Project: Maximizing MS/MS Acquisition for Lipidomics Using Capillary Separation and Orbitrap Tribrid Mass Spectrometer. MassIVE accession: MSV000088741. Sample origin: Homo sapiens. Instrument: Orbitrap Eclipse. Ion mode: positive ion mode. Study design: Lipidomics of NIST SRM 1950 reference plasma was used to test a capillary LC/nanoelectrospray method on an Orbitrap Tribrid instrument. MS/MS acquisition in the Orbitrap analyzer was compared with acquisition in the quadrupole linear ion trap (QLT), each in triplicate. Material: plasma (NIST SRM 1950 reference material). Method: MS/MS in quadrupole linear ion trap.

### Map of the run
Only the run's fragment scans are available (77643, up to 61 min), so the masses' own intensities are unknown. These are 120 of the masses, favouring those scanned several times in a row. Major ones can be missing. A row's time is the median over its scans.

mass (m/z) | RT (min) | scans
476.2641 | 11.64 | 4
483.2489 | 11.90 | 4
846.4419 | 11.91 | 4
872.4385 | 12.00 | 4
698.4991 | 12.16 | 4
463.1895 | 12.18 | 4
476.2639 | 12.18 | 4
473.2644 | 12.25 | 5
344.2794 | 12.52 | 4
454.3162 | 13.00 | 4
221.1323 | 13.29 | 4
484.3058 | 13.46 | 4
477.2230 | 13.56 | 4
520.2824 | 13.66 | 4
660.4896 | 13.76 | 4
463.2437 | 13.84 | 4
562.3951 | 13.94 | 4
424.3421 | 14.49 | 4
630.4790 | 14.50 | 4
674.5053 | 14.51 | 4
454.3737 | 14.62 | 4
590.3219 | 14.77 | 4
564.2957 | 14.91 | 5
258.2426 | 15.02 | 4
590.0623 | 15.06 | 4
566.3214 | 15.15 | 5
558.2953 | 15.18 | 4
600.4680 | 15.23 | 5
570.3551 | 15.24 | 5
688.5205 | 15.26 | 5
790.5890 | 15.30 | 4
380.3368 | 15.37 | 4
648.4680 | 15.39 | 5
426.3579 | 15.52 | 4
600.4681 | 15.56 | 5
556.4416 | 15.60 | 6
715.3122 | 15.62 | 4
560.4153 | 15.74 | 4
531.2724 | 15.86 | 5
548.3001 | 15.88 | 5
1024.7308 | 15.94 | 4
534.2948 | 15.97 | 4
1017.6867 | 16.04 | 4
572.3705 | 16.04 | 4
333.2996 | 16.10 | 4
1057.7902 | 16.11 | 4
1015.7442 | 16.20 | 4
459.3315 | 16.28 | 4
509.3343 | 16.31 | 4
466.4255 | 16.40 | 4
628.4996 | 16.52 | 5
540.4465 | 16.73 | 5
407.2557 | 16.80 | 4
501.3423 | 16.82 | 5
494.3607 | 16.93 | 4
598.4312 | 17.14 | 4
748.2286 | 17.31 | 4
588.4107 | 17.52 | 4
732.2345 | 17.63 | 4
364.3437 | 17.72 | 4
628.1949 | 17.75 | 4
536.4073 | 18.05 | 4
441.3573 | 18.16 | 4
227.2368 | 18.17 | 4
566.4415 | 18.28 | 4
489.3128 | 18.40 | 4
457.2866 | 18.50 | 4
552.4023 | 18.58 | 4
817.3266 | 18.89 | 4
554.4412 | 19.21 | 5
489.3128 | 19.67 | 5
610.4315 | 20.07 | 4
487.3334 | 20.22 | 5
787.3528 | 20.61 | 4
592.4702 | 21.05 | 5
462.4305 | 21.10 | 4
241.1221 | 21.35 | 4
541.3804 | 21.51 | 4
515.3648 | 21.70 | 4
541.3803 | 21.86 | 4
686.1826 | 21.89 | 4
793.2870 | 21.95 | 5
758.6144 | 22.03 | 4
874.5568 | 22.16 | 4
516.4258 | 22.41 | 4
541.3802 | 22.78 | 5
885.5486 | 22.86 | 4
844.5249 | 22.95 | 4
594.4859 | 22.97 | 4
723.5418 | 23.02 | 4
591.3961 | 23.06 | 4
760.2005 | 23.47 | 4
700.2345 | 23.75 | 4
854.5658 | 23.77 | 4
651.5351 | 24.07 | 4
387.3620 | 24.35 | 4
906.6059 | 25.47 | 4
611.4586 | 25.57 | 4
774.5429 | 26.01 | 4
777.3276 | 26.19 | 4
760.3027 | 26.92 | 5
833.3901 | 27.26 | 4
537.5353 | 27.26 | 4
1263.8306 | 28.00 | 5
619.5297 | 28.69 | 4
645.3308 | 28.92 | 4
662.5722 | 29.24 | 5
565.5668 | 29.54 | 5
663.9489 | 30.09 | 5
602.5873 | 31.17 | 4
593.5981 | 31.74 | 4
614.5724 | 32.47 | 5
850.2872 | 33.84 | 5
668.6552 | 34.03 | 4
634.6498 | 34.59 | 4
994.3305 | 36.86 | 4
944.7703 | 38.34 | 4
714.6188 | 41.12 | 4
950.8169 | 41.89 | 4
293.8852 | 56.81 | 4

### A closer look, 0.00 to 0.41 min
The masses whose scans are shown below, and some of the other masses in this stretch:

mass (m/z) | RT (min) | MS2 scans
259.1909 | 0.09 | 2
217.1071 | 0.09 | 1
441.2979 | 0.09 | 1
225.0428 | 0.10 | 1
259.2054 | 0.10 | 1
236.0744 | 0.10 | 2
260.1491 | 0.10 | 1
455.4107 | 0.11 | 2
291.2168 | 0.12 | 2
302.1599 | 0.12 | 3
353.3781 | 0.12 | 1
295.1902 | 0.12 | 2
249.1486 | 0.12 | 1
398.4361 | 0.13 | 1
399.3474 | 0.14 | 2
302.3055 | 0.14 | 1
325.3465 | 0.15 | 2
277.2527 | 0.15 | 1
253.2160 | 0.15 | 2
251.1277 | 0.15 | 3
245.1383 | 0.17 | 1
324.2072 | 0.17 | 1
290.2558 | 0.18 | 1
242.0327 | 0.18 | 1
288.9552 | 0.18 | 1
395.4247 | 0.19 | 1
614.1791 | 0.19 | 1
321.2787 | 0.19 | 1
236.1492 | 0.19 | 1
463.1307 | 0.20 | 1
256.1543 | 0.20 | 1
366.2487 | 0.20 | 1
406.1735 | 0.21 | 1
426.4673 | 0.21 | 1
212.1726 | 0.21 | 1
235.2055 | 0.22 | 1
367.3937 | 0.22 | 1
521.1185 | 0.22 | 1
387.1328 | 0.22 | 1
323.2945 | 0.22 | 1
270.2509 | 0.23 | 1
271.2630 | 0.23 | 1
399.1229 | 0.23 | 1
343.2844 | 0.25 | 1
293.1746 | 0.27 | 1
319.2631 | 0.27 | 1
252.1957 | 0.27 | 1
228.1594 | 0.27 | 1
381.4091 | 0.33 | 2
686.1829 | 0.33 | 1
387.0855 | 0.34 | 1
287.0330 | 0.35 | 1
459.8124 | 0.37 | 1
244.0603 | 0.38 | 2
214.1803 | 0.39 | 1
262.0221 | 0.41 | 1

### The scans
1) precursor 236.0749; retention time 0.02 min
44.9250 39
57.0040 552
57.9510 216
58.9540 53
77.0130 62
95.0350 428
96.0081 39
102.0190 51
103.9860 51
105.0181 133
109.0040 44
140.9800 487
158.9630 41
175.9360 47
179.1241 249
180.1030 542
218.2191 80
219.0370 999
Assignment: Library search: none. No confident formula.

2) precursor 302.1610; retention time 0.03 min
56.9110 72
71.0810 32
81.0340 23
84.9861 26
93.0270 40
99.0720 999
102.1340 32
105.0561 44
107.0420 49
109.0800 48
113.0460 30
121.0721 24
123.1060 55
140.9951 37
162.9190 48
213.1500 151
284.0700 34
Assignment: Best ion formula, uncertain: C14H24NO6+. A better scan would help confirm this. Some main peaks are unassigned, so the spectrum may be mixed.

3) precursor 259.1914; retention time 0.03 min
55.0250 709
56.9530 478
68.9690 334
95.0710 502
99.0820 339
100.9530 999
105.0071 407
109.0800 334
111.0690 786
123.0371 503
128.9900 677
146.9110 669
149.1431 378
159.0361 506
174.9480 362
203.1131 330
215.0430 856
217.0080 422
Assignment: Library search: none. No confident formula.

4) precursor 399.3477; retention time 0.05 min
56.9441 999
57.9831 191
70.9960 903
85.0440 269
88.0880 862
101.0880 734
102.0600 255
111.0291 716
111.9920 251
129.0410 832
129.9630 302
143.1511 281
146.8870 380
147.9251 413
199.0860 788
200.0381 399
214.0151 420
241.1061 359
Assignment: Best ion formula, uncertain: C24H47O4+. A better scan would help confirm this. Some main peaks are unassigned, so the spectrum may be mixed.

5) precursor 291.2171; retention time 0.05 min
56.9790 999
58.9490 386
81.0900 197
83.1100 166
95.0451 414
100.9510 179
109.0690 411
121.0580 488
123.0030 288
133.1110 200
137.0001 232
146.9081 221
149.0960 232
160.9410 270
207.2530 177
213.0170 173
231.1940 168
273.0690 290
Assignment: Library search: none. No confident formula.

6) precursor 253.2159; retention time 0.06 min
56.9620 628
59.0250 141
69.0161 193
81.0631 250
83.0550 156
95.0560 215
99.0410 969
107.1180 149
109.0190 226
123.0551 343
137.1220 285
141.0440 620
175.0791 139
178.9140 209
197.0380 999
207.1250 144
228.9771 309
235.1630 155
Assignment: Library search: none. No confident formula.

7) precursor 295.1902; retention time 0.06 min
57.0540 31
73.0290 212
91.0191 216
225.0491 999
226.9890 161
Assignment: Likely siloxane background ion. A better scan would help confirm this.

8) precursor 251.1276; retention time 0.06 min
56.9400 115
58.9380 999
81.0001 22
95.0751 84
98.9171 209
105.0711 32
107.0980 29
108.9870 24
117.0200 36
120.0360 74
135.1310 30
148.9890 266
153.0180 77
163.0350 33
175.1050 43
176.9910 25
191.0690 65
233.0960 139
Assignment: Ion formula C14H19O4+; adduct and structure open. A better scan would help confirm this. Some main peaks are unassigned, so the spectrum may be mixed.

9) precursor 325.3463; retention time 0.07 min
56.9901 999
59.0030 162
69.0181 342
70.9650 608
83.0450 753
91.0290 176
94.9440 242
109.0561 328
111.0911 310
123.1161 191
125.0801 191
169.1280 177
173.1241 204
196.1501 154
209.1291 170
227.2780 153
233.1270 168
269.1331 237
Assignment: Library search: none. No confident formula.

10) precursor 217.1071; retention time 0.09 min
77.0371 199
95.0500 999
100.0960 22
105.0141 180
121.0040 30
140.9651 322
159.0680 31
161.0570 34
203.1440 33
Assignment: Best ion formula, uncertain: C10H17O5+. Another ion of the same compound would help confirm this.

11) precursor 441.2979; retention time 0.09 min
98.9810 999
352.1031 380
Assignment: Best ion formula, uncertain: C26H42NaO4+. Another ion of the same compound would help confirm this. Some main peaks are unassigned, so the spectrum may be mixed.

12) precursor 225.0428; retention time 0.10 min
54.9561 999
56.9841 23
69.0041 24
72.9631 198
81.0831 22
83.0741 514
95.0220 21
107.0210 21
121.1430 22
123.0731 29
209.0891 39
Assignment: Likely inorganic or metal-containing ion.

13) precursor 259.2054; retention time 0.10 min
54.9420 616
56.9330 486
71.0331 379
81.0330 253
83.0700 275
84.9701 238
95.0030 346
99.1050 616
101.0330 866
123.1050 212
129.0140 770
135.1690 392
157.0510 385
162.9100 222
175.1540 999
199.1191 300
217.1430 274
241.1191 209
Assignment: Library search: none. No confident formula.

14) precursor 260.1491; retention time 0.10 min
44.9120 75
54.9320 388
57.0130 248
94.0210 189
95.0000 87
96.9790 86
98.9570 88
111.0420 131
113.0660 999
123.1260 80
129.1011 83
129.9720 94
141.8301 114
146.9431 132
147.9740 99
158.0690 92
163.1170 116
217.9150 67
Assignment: Ion formula C12H22NO5+; adduct and structure open. A better scan would help confirm this. Some main peaks are unassigned, so the spectrum may be mixed.

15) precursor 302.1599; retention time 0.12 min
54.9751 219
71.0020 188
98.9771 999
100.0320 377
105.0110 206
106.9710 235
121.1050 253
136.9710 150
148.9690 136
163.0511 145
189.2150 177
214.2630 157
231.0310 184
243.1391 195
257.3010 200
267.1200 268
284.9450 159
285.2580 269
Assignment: Ion formula C14H24NO6+; adduct and structure open. A better scan would help confirm this. Some main peaks are unassigned, so the spectrum may be mixed.

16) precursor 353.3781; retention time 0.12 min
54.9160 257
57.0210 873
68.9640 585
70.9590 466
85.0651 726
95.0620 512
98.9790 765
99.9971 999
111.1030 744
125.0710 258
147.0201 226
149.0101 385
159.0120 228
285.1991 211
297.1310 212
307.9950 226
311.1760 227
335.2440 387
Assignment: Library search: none. No confident formula.

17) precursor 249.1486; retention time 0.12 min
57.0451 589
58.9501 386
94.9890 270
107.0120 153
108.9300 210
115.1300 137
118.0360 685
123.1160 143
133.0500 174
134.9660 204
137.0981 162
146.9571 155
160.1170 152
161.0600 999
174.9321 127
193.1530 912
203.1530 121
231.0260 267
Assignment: Assigned product ions: 161.0600 C10H9O2+, 123.1160 C9H15+. C15H21O3+; most likely C15H20O3 as [M+H]+. No structure assigned. Some main peaks are unassigned, so the spectrum may be mixed.

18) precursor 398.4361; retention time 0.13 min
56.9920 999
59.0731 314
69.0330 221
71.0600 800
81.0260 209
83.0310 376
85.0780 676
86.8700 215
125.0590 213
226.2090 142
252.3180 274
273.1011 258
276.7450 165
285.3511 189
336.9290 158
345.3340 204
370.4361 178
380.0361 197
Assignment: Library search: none. No confident formula.

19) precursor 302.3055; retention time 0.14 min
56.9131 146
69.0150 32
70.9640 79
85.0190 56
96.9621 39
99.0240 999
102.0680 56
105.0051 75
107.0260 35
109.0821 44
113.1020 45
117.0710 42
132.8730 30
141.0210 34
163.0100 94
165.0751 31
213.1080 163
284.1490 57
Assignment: Best ion formula, uncertain: C18H40NO2+.

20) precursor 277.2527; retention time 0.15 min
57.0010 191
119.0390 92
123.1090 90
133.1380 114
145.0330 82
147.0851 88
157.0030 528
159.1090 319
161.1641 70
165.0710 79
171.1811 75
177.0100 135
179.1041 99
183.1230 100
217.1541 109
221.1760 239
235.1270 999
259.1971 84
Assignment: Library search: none. No confident formula.

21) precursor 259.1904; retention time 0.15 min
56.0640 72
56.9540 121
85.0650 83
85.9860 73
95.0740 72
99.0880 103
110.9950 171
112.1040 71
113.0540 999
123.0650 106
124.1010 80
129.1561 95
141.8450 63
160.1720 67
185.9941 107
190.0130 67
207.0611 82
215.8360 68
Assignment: Peaks explained: 123.0650 C4H11O4+, 85.0650 C5H9O+. Best ion formula, uncertain: C14H27O4+. Some main peaks are unassigned, so the spectrum may be mixed.

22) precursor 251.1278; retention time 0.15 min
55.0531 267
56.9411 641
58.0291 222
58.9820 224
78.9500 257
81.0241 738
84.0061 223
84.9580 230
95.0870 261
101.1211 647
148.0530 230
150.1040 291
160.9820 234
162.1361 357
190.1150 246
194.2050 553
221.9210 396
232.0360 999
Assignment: Best ion formula, uncertain: C14H19O4+. Some main peaks are unassigned, so the spectrum may be mixed.

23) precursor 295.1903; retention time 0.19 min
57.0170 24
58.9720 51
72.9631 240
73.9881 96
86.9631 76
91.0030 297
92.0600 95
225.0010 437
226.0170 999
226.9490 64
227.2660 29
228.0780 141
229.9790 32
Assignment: Likely siloxane background ion. A better scan would help confirm this.

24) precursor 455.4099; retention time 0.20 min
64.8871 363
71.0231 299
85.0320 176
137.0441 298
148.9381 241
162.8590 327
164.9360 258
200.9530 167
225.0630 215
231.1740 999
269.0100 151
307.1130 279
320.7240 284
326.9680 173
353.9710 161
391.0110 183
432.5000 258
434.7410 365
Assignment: Best ion formula, uncertain: C28H55O4+. Some main peaks are unassigned, so the spectrum may be mixed.

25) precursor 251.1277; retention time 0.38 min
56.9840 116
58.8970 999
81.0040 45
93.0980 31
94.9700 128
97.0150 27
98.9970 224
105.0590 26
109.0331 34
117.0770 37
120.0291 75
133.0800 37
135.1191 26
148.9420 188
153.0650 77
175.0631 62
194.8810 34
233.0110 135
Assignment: Ion formula C14H19O4+; adduct and structure open. A better scan would help confirm this. Some main peaks are unassigned, so the spectrum may be mixed.

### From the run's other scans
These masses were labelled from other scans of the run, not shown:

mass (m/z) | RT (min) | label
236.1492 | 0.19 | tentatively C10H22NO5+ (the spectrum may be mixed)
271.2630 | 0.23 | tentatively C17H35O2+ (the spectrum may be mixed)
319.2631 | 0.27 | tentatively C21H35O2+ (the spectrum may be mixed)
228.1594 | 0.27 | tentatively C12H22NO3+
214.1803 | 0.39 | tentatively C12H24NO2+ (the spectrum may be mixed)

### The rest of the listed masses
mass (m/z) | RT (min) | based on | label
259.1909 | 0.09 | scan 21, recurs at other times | tentatively C14H27O4+ (the spectrum may be mixed) (perhaps background, or a peak's tail)
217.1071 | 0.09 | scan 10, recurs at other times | tentatively C10H17O5+ (perhaps background, or a peak's tail)
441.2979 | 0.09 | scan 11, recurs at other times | tentatively C26H42NaO4+ (the spectrum may be mixed) (perhaps background, or a peak's tail)
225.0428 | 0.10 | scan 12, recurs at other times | probably an inorganic or metal-containing ion (perhaps background, or a peak's tail)
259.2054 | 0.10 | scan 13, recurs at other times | unknown (perhaps background, or a peak's tail)
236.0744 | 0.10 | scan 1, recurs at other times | unknown (perhaps background, or a peak's tail)
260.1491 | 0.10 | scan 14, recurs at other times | probably C12H22NO5+ (the spectrum may be mixed) (perhaps background, or a peak's tail)
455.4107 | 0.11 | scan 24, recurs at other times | tentatively C28H55O4+ (the spectrum may be mixed) (perhaps background, or a peak's tail)
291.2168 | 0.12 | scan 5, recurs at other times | unknown (perhaps background, or a peak's tail)
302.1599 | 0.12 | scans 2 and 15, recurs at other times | tentatively C14H24NO6+ (the spectrum may be mixed) (perhaps background, or a peak's tail)
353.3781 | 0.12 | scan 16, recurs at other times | unknown (perhaps background, or a peak's tail)
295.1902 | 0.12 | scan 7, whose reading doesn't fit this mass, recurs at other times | unknown (perhaps background, or a peak's tail)
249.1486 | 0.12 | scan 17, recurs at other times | probably C15H20O3 [M+H]+ (the spectrum may be mixed) (perhaps background, or a peak's tail)
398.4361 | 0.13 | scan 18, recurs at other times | unknown (perhaps background, or a peak's tail)
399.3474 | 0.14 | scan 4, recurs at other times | tentatively C24H47O4+ (the spectrum may be mixed) (perhaps background, or a peak's tail)
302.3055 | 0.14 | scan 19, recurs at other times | tentatively C18H40NO2+ (perhaps background, or a peak's tail)
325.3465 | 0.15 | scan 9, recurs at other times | unknown (perhaps background, or a peak's tail)
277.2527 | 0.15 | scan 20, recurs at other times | unknown (perhaps background, or a peak's tail)
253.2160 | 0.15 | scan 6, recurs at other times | unknown (perhaps background, or a peak's tail)
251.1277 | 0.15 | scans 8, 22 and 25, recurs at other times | probably C14H19O4+ (the spectrum may be mixed) (perhaps background, or a peak's tail)
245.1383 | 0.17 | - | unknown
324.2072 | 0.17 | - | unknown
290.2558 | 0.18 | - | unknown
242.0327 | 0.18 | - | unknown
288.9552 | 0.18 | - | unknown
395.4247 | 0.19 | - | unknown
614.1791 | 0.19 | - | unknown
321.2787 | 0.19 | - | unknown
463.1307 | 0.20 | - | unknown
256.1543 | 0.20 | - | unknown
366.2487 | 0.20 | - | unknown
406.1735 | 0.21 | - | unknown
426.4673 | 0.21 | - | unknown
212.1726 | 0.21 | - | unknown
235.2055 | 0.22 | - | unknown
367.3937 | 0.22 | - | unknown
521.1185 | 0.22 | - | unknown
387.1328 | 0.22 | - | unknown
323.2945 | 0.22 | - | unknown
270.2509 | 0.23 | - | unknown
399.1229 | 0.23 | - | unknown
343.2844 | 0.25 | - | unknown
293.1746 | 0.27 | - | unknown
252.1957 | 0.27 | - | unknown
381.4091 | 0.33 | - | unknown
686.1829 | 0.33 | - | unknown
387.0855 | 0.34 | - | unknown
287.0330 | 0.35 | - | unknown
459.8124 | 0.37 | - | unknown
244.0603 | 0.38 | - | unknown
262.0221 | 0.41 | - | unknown